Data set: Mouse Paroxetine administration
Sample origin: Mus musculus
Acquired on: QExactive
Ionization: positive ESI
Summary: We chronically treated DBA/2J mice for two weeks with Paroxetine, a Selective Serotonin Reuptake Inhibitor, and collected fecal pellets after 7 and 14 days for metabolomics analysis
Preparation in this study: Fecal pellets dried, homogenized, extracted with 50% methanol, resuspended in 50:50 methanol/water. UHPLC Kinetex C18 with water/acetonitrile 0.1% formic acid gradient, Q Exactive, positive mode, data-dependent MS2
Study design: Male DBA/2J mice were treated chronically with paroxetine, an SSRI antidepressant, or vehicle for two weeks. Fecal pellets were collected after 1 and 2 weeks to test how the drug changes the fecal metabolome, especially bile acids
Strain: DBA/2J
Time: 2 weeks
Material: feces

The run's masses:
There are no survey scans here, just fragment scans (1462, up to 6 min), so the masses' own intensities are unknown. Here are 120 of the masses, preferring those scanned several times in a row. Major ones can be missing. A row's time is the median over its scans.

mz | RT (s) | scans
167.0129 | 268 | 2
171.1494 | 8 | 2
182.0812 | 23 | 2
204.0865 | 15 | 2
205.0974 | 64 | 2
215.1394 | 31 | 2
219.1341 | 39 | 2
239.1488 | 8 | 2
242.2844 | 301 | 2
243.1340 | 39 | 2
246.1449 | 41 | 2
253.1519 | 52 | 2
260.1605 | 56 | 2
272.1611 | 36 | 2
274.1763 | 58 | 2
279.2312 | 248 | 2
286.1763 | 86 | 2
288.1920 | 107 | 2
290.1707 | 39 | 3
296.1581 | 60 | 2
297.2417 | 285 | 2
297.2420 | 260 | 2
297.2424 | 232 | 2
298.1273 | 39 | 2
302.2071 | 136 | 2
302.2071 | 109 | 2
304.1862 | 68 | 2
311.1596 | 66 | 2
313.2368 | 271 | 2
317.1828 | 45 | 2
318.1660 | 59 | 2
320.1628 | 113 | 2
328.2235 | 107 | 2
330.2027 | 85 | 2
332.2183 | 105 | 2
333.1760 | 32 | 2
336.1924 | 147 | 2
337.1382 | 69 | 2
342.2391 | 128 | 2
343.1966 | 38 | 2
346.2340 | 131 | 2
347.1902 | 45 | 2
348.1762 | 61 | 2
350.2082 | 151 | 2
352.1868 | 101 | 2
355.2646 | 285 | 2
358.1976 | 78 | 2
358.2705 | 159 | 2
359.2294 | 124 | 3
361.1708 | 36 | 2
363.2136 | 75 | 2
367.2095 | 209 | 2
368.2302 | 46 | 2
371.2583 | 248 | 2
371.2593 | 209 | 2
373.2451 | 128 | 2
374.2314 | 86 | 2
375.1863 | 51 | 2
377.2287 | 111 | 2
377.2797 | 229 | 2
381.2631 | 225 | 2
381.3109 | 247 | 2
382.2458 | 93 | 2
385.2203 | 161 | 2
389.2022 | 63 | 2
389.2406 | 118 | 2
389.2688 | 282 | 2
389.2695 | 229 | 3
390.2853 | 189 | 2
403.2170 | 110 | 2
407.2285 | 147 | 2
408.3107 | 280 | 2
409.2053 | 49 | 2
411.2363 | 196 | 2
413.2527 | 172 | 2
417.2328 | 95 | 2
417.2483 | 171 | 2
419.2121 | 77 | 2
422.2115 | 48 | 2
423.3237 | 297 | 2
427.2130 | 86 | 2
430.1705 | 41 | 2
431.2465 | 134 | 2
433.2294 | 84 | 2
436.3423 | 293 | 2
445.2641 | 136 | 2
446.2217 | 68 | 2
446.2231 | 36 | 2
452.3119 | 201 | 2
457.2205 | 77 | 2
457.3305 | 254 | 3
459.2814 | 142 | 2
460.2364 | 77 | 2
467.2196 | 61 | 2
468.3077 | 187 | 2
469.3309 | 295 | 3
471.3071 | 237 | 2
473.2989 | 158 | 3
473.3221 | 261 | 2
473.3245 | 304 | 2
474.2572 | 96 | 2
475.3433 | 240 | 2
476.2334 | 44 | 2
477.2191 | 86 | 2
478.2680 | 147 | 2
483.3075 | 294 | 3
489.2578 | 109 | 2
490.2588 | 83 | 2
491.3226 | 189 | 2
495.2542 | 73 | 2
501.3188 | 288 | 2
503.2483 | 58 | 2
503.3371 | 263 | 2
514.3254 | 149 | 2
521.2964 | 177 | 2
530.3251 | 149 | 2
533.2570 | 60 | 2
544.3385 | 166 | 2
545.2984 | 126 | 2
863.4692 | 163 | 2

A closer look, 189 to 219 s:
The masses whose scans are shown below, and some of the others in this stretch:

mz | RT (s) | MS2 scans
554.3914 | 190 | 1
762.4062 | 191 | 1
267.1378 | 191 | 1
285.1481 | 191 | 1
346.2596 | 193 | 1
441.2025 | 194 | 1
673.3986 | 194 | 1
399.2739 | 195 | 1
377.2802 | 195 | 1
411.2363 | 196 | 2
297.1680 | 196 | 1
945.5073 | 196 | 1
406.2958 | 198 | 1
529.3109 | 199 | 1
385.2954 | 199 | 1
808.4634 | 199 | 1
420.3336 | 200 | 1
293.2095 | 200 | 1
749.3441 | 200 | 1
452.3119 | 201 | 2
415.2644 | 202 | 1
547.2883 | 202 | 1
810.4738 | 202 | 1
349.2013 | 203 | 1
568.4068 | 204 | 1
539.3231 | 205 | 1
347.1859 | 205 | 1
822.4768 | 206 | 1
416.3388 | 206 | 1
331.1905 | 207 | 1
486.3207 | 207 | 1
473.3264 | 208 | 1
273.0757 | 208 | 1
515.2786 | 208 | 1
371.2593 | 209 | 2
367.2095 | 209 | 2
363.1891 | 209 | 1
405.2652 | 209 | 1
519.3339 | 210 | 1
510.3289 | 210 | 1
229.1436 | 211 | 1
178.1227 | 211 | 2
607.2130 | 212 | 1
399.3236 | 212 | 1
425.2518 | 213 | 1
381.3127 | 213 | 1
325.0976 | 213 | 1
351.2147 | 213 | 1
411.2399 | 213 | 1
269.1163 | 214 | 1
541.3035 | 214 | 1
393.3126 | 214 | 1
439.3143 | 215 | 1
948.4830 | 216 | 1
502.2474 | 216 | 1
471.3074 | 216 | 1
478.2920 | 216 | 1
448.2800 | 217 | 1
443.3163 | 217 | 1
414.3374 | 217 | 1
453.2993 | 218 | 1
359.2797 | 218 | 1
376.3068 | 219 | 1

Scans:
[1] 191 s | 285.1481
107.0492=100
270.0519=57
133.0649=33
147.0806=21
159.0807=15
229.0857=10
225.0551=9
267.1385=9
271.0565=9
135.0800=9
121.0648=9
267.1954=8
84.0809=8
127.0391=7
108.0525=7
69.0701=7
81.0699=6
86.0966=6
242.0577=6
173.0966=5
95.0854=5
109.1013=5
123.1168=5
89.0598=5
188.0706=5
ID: Tentatively Enterodiol, OCC(Cc1cccc(O)c1)C(CO)Cc1cccc(O)c1 (C18H22O4, [M+H-H2O]+). Estimated probability 0.61.
Annotated peaks: 69.0701: C5H9+; 81.0699: C6H9+; 95.0854: C7H11+ (loss of C11H10O3); 107.0492: C7H7O+ (loss of C11H14O2); 109.1013: C8H13+ (loss of C10H8O3); 121.0648: C8H9O+ (loss of C10H12O2); 123.1168: C9H15+ (loss of C9H6O3); 127.0391: C6H7O3+ (loss of C12H14); 133.0649: C9H9O+ (loss of C9H12O2); 135.0800: C9H11O+ (loss of C9H10O2); 147.0806: C10H11O+ (loss of C8H10O2); 159.0807: C11H11O+ (loss of C7H10O2); 173.0966: C12H13O+ (loss of C6H8O2); 229.0857: C14H13O3+ (loss of C4H8); 267.1385: C18H19O2+ (loss of H2O)
Structure candidates, most likely first: Enterodiol, OCC(Cc1cccc(O)c1)C(CO)Cc1cccc(O)c1 as [M+H-H2O]+, p=0.61; Oc1cccc(CC2COCC2Cc2cccc(O)c2)c1 as [M+H]+, p=0.21; none of these, p=0.18

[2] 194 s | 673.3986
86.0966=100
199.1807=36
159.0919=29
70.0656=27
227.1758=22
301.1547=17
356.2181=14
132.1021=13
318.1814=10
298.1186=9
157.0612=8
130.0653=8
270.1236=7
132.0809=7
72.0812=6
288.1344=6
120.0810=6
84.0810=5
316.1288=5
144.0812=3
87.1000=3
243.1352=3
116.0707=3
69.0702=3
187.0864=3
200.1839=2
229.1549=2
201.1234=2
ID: Small ions: 159.0919 C10H11N2+, 132.0809 C9H10N+, 130.0653 C9H8N+, 86.0966 C5H12N+, 84.0810 C5H10N+, 72.0812 C4H10N+, 70.0656 C4H8N+. Commonly read as 159.0919 (tryptophan immonium), 86.0966 (leucine or isoleucine immonium), 70.0656 (proline immonium), though other structures fit. No confident formula. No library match.

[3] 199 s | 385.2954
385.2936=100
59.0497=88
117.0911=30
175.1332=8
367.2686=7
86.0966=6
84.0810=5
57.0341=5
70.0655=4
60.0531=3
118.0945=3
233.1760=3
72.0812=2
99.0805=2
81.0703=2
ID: Tentative formulas, best first: C22H41O5+, score 0.78. The first would be C22H40O5 as [M+H]+. If C22H41O5+: fragment formulas: 175.1332 C9H19O3+, 117.0911 C6H13O2+, 59.0497 C3H7O+, 57.0341 C3H5O+. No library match.

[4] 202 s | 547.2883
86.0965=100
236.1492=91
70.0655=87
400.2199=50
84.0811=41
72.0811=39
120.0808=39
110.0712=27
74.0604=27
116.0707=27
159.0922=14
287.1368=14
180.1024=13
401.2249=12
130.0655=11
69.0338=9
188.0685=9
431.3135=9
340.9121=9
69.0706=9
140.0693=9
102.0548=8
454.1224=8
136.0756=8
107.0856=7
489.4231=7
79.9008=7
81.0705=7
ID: Ion C29H40N4NaO5+, likely [M+Na]+ of C29H40N4O5; structure open. Another ion of the same compound would help confirm this. Estimated probability 0.88.
Annotated peaks: 69.0338: C4H5O+; 69.0706: C5H9+; 70.0655: C4H8N+; 72.0811: C4H10N+; 74.0604: C3H8NO+; 81.0705: C6H9+; 84.0811: C5H10N+; 86.0965: C5H12N+; 102.0548: C4H8NO2+; 107.0856: C8H11+; 110.0712: C5H8N3+; 116.0707: C5H10NO2+; 130.0655: C9H8N+; 136.0756: C8H10NO+; 159.0922: C10H11N2+; 180.1024: C10H14NO2+; 188.0685: C9H11NNaO2+; 236.1492: C10H22NO5+; 400.2199: C20H31N3NaO4+ (loss of C9H9NO); 431.3135: C26H40N4Na+ (loss of C3O5)

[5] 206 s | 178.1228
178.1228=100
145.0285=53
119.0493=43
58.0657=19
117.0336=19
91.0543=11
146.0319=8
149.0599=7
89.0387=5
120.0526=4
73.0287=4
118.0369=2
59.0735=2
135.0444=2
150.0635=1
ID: Ion C11H16NO+, likely [M]+ of C11H16NO; structure open.

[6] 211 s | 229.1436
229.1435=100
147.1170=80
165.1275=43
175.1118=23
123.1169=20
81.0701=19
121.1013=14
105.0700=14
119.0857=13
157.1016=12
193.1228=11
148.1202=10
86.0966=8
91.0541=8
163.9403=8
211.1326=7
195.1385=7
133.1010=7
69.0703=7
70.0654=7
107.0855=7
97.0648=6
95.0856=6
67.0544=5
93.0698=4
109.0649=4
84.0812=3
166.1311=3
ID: Precursor loses 2 H2O to 193.1228, 3 H2O to 175.1118, CH2O2 + H2O to 165.1275. Small ions: 123.1169 C9H15+, 121.1013 C9H13+, 107.0855 C8H11+, 95.0856 C7H11+, 86.0966 C5H12N+, 81.0701 C6H9+, 70.0654 C4H8N+, 69.0703 C5H9+, 67.0544 C5H7+. No confident formula. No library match.

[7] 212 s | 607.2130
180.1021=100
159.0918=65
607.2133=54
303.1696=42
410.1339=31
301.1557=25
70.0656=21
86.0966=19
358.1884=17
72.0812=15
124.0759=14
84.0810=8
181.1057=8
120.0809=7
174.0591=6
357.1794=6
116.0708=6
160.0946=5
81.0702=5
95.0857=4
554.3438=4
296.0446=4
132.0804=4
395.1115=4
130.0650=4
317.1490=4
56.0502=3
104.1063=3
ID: Small ions: 159.0918 C10H11N2+, 116.0708 C5H10NO2+, 86.0966 C5H12N+, 84.0810 C5H10N+, 72.0812 C4H10N+, 70.0656 C4H8N+. Commonly read as 159.0918 (tryptophan immonium), 86.0966 (leucine or isoleucine immonium), 70.0656 (proline immonium), though other structures fit. Tentative formulas, best first: C28H35N2O13+, score 0.14. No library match.

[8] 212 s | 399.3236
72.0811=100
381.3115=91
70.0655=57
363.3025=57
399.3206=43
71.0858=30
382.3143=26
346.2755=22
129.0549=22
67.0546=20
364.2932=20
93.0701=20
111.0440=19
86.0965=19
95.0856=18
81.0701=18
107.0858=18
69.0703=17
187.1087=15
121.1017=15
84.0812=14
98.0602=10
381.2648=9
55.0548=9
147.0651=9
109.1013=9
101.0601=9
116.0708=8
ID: Ion C22H43N2O4+, likely [M+H]+ of C22H42N2O4; structure open. Estimated probability 0.90.
Annotated peaks: 55.0548: C4H7+; 67.0546: C5H7+; 69.0703: C5H9+; 70.0655: C4H8N+; 71.0858: C5H11+; 72.0811: C4H10N+; 81.0701: C6H9+; 84.0812: C5H10N+; 86.0965: C5H12N+; 93.0701: C7H9+; 95.0856: C7H11+; 98.0602: C5H8NO+; 101.0601: C5H9O2+; 107.0858: C8H11+; 109.1013: C8H13+; 111.0440: C6H7O2+; 116.0708: C5H10NO2+; 121.1017: C9H13+; 129.0549: C6H9O3+; 147.0651: C6H11O4+; 187.1087: C8H15N2O3+; 346.2755: C22H36NO2+ (loss of 2 H2O + NH3); 363.3025: C22H39N2O2+ (loss of 2 H2O); 381.3115: C22H41N2O3+ (loss of H2O); 399.3206: C22H43N2O4+ (precursor)

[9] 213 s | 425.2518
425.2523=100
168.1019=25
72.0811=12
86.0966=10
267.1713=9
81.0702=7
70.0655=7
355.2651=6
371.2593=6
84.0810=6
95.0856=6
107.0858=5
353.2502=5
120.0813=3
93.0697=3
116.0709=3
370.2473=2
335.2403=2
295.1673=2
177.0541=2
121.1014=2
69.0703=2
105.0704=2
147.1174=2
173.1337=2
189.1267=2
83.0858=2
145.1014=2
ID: Small ions: 173.1337 C13H17+, 147.1174 C11H15+, 145.1014 C11H13+, 121.1014 C9H13+, 116.0709 C5H10NO2+, 107.0858 C8H11+, 105.0704 C8H9+, 95.0856 C7H11+, 93.0697 C7H9+, 86.0966 C5H12N+, 84.0810 C5H10N+, 83.0858 C6H11+, 81.0702 C6H9+, 72.0811 C4H10N+, 70.0655 C4H8N+, 69.0703 C5H9+. Commonly read as 86.0966 (leucine or isoleucine immonium), 84.0810 (lysine or pipecolate immonium), 70.0655 (proline immonium), though other structures fit. No confident formula. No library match.

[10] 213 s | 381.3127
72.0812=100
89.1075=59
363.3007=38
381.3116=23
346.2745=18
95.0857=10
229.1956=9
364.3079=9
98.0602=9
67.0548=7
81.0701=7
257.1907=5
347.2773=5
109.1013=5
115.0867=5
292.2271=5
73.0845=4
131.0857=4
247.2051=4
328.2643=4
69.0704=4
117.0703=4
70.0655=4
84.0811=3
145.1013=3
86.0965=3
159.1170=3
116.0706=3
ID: Appears at about the same time as scan 8, and the two masses fit one molecule, C22H42N2O4, as [M+H]+ there and [M+H-H2O]+ here. The ion is then C22H41N2O3+.
Annotated peaks: 67.0548: C5H7+; 72.0812: C4H10N+; 81.0701: C6H9+; 89.1075: C4H13N2+; 95.0857: C7H11+; 98.0602: C5H8NO+; 109.1013: C8H13+; 115.0867: C5H11N2O+; 131.0857: C10H11+; 247.2051: C17H27O+ (loss of C5H14N2O2); 292.2271: C18H30NO2+ (loss of C4H11NO); 346.2745: C22H36NO2+ (loss of H2O + NH3); 363.3007: C22H39N2O2+ (loss of H2O); 381.3116: C22H41N2O3+ (precursor)
Structure candidates for C22H40N2O3 [M+H]+, most likely first: CCCCCC(O)C=CC1CCC(=O)C1CCCCC(=O)NCCCCN (in silico), p=0.11; none of these, p=0.89

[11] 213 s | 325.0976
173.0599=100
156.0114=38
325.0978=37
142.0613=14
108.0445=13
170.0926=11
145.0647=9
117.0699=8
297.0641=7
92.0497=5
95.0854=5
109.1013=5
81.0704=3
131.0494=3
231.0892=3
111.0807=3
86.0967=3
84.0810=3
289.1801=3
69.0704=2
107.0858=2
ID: Ion C13H17N4O4S+, likely [M+H]+ of C13H16N4O4S; structure open. Estimated probability 0.75. Class: Benzene and substituted derivatives.
Annotated peaks: 92.0497: C6H6N+; 95.0854: C7H11+; 108.0445: C6H6NO+; 109.1013: C8H13+; 117.0699: C9H9+; 142.0613: C5H8N3O2+ (loss of C8H9NO2S); 145.0647: C10H9O+ (loss of C3H8N4O3S); 156.0114: C6H6NO2S+ (loss of C7H11N3O2); 170.0926: C7H12N3O2+ (loss of C6H5NO2S); 173.0599: C11H9O2+ (loss of C2H8N4O2S); 297.0641: C11H13N4O4S+ (loss of C2H4); 325.0978: C13H17N4O4S+ (precursor)

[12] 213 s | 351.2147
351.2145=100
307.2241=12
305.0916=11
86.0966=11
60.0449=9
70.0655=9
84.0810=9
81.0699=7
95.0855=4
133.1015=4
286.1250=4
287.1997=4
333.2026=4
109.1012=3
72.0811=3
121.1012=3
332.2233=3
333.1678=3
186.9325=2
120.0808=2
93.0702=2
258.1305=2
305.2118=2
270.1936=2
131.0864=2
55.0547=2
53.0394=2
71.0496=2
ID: Precursor loses CO2 to 307.2241, CH2O2 + H2O to 287.1997. Small ions: 133.1015 C10H13+, 131.0864 C10H11+, 121.1012 C9H13+, 109.1012 C8H13+, 95.0855 C7H11+, 93.0702 C7H9+, 86.0966 C5H12N+, 84.0810 C5H10N+, 81.0699 C6H9+, 72.0811 C4H10N+, 71.0496 C4H7O+, 70.0655 C4H8N+, 60.0449 C2H6NO+, 55.0547 C4H7+, 53.0394 C4H5+. Commonly read as 86.0966 (leucine or isoleucine immonium), 84.0810 (lysine or pipecolate immonium), 70.0655 (proline immonium), though other structures fit. No confident formula. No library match.

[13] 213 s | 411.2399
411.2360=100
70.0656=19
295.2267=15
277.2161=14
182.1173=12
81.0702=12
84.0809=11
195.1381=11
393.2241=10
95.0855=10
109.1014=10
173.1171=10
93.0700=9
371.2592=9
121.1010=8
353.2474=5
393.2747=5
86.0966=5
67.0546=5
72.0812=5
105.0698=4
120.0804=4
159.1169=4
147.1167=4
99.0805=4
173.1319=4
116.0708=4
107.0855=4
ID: Small ions: 173.1319 C13H17+, 159.1169 C12H15+, 147.1167 C11H15+, 121.1010 C9H13+, 116.0708 C5H10NO2+, 109.1014 C8H13+, 107.0855 C8H11+, 105.0698 C8H9+, 95.0855 C7H11+, 93.0700 C7H9+, 86.0966 C5H12N+, 84.0809 C5H10N+, 81.0702 C6H9+, 72.0812 C4H10N+, 70.0656 C4H8N+, 67.0546 C5H7+. Commonly read as 86.0966 (leucine or isoleucine immonium), 84.0809 (lysine or pipecolate immonium), 70.0656 (proline immonium), though other structures fit. Tentative formulas, best first: C23H31N4O3+, score 0.09. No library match.

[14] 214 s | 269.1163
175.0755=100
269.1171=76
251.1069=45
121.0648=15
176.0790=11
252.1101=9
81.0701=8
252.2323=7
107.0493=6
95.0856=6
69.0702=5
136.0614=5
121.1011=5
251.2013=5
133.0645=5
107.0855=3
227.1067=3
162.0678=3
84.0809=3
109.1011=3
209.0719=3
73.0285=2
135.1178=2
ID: The ion is C17H17O3+. Estimated probability 1.00.
Annotated peaks: 69.0702: C5H9+; 81.0701: C6H9+ (loss of C11H8O3); 95.0856: C7H11+ (loss of C10H6O3); 107.0493: C7H7O+ (loss of C10H10O2); 121.0648: C8H9O+ (loss of C9H8O2); 121.1011: C9H13+ (loss of C8H4O3); 133.0645: C9H9O+ (loss of C8H8O2); 175.0755: C11H11O2+ (loss of C6H6O); 251.1069: C17H15O2+ (loss of H2O); 269.1171: C17H17O3+ (precursor)

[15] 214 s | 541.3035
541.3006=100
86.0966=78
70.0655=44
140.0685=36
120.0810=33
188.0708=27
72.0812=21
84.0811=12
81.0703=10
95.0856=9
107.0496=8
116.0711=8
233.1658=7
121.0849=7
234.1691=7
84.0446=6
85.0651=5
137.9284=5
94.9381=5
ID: Small ions: 116.0711 C5H10NO2+, 107.0496 C7H7O+, 95.0856 C7H11+, 86.0966 C5H12N+, 85.0651 C5H9O+, 84.0811 C5H10N+, 84.0446 C4H6NO+, 81.0703 C6H9+, 72.0812 C4H10N+, 70.0655 C4H8N+. Commonly read as 86.0966 (leucine or isoleucine immonium), 84.0811 (lysine or pipecolate immonium), 70.0655 (proline immonium), though other structures fit. No confident formula. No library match.

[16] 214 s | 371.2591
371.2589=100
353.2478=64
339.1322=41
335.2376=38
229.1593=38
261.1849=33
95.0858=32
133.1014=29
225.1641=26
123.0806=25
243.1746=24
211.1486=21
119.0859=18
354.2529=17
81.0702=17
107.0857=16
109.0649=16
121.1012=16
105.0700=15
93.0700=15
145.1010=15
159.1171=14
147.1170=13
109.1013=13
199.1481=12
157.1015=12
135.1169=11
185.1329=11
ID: Precursor loses H2O to 353.2478, 2 H2O to 335.2376. Small ions: 159.1171 C12H15+, 157.1015 C12H13+, 147.1170 C11H15+, 145.1010 C11H13+, 135.1169 C10H15+, 133.1014 C10H13+, 121.1012 C9H13+, 119.0859 C9H11+, 109.1013 C8H13+, 107.0857 C8H11+, 105.0700 C8H9+, 95.0858 C7H11+, 93.0700 C7H9+, 81.0702 C6H9+. No confident formula. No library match.

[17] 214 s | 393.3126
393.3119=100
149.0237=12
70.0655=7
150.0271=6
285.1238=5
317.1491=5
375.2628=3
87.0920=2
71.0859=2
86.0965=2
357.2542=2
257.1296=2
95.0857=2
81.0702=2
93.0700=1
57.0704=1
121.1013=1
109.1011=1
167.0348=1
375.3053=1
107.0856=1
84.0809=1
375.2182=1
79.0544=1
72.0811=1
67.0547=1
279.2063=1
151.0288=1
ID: Tentative composition C23H41N2O3+. Estimated probability 0.72.
Annotated peaks: 57.0704: C4H9+; 67.0547: C5H7+; 70.0655: C4H8N+; 71.0859: C5H11+; 72.0811: C4H10N+; 79.0544: C6H7+; 81.0702: C6H9+; 84.0809: C5H10N+; 86.0965: C5H12N+; 87.0920: C4H11N2+; 93.0700: C7H9+; 95.0857: C7H11+; 107.0856: C8H11+; 109.1011: C8H13+; 121.1013: C9H13+; 149.0237: C8H5O3+; 279.2063: C16H27N2O2+ (loss of C7H14O); 393.3119: C23H41N2O3+ (precursor)

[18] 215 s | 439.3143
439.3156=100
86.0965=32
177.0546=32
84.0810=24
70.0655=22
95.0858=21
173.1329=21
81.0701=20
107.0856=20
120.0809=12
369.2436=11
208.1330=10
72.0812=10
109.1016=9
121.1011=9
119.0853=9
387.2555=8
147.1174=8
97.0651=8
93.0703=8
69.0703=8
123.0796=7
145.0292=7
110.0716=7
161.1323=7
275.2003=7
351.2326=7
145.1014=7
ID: Small ions: 173.1329 C13H17+, 161.1323 C12H17+, 147.1174 C11H15+, 145.1014 C11H13+, 121.1011 C9H13+, 119.0853 C9H11+, 109.1016 C8H13+, 107.0856 C8H11+, 97.0651 C6H9O+, 95.0858 C7H11+, 93.0703 C7H9+, 86.0965 C5H12N+, 84.0810 C5H10N+, 81.0701 C6H9+, 72.0812 C4H10N+, 70.0655 C4H8N+, 69.0703 C5H9+. Commonly read as 86.0965 (leucine or isoleucine immonium), 84.0810 (lysine or pipecolate immonium), 70.0655 (proline immonium), though other structures fit. No confident formula. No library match.

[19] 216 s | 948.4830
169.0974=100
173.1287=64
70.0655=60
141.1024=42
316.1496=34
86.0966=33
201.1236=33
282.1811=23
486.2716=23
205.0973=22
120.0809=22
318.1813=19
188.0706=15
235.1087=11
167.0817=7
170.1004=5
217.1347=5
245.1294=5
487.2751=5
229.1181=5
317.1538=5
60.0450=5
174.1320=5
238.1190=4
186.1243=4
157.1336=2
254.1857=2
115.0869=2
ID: Tentative composition C47H66N9O12+. Estimated probability 0.87.
Annotated peaks: 60.0450: C2H6NO+; 70.0655: C4H8N+; 86.0966: C5H12N+; 141.1024: C7H13N2O+; 167.0817: C8H11N2O2+; 169.0974: C8H13N2O2+; 173.1287: C8H17N2O2+; 186.1243: C8H16N3O2+; 188.0706: C11H10NO2+; 201.1236: C9H17N2O3+; 205.0973: C11H13N2O2+; 217.1347: C13H17N2O+; 229.1181: C10H17N2O4+; 235.1087: C12H15N2O3+; 238.1190: C11H16N3O3+; 245.1294: C14H17N2O2+; 282.1811: C14H24N3O3+; 318.1813: C17H24N3O3+

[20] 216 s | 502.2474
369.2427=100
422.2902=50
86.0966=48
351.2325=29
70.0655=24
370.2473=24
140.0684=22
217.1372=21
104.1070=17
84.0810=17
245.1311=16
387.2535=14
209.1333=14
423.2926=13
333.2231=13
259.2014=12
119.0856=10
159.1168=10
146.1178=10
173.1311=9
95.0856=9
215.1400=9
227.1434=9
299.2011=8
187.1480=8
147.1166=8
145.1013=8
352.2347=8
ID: Tentative composition C24H40NO8S+.

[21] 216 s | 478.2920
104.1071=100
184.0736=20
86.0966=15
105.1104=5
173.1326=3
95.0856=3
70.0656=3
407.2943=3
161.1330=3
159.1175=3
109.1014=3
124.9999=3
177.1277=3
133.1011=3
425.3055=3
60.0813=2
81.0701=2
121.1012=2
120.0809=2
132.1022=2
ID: Tentatively the lipid LPC 15:2 (C23H44NO7P, [M+H]+). A better scan would help confirm this. Estimated probability 0.77.
Annotated peaks: 86.0966: C5H12N+; 104.1071: C5H14NO+; 184.0736: C5H15NO4P+

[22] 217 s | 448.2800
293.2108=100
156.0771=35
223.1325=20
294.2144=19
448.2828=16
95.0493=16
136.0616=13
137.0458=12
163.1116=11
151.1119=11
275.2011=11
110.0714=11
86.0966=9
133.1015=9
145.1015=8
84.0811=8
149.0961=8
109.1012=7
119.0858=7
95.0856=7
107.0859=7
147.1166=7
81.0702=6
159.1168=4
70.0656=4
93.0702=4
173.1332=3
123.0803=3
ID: Small ions: 147.1166 C11H15+, 145.1015 C11H13+, 133.1015 C10H13+, 119.0858 C9H11+, 109.1012 C8H13+, 107.0859 C8H11+, 95.0856 C7H11+, 86.0966 C5H12N+, 84.0811 C5H10N+, 81.0702 C6H9+. Tentative formulas, best first: C24H38N3O5+, score 0.22. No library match.

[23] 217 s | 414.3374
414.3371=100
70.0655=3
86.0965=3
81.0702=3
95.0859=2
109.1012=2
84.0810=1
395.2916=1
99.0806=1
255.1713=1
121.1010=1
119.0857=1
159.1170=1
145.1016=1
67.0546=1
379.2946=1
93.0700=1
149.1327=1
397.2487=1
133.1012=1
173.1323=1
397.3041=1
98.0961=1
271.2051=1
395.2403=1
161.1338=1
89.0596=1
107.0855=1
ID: Tentative composition C27H44NO2+. Estimated probability 0.89.
Annotated peaks: 67.0546: C5H7+; 70.0655: C4H8N+; 81.0702: C6H9+; 84.0810: C5H10N+; 86.0965: C5H12N+; 93.0700: C7H9+; 95.0859: C7H11+; 98.0961: C6H12N+; 99.0806: C6H11O+; 107.0855: C8H11+; 109.1012: C8H13+; 119.0857: C9H11+; 121.1010: C9H13+; 133.1012: C10H13+; 145.1016: C11H13+; 149.1327: C11H17+; 159.1170: C12H15+; 173.1323: C13H17+; 271.2051: C19H27O+ (loss of C8H17NO); 414.3371: C27H44NO2+ (precursor)
Structure candidates for C27H43NO2 [M+H]+, most likely first: Solasodine, CC1CCC2(NC1)OC1CC3C4CC=C5CC(O)CCC5(C)C4CCC3(C)C1C2C, p=0.11; Petiline, CC1CCC(C(C)C2CCC3C4CC(=O)C5CC(O)CCC5(C)C4CCC23C)=NC1, p=0.09; CC1=C(CCC(C)CN)OC2CC3C4CC=C5CC(O)CCC5(C)C4CCC3(C)C12, p=0.06; none of these, p=0.74

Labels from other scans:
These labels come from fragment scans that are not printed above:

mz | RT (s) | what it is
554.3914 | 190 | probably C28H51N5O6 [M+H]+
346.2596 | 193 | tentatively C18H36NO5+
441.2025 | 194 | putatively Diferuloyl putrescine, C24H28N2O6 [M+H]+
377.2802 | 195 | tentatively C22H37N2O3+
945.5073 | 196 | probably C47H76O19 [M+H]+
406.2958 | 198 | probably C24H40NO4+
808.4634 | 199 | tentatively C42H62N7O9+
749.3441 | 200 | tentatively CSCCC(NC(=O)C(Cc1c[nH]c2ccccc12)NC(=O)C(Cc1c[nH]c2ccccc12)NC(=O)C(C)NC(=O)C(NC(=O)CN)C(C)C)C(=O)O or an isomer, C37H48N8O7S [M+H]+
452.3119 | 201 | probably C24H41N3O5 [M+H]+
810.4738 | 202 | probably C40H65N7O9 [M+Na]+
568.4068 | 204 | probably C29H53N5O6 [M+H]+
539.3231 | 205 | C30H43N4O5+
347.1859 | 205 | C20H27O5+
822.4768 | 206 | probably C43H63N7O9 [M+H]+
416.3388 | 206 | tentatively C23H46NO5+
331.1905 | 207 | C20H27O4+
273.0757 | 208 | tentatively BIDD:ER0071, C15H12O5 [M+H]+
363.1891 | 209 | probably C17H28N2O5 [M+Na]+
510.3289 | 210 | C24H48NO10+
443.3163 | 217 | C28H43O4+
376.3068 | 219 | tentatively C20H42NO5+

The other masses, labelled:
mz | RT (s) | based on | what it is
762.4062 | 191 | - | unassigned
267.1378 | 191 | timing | probably [M+H-2H2O]+ of the molecule that gives 285.1481 (tentatively Enterodiol)
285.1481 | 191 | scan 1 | tentatively Enterodiol, C18H22O4 [M+H-H2O]+
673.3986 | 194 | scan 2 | unassigned
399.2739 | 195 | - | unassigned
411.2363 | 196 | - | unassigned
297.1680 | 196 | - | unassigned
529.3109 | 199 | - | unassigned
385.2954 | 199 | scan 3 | unassigned
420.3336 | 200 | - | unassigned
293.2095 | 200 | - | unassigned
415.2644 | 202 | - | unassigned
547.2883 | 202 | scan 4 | probably C29H40N4O5 [M+Na]+
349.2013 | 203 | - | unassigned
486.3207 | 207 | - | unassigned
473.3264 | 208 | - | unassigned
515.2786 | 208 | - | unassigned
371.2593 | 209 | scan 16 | unassigned
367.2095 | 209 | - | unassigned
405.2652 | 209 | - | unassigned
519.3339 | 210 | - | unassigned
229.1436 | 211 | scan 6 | unassigned
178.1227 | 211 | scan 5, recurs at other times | probably C11H16NO [M]+ (perhaps background, or a peak's tail)
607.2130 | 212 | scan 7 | unassigned
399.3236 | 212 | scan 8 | probably C22H42N2O4 [M+H]+
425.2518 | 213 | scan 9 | unassigned
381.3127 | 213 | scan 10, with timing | probably [M+H-H2O]+ of the molecule that gives 399.3236 (C22H42N2O4)
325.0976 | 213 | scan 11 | probably C13H16N4O4S [M+H]+
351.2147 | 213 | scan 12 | unassigned
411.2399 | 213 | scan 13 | unassigned
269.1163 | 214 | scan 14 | C17H17O3+
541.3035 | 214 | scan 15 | unassigned
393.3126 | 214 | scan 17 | tentatively C23H41N2O3+
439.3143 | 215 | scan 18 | unassigned
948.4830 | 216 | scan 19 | tentatively C47H66N9O12+
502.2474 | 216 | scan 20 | tentatively C24H40NO8S+
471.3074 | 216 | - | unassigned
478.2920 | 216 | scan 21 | tentatively LPC 15:2, C23H44NO7P [M+H]+
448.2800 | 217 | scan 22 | unassigned
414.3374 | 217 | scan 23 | tentatively C27H44NO2+
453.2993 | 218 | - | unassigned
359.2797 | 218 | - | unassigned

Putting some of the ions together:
- At 191 s, 2 masses probably come from one molecule, tentatively Enterodiol (C18H22O4): 285.1481 [M+H-H2O]+ and 267.1378 [M+H-2H2O]+.
- At 212 s, 2 masses probably come from one molecule, C22H42N2O4: 399.3236 [M+H]+ and 381.3127 [M+H-H2O]+.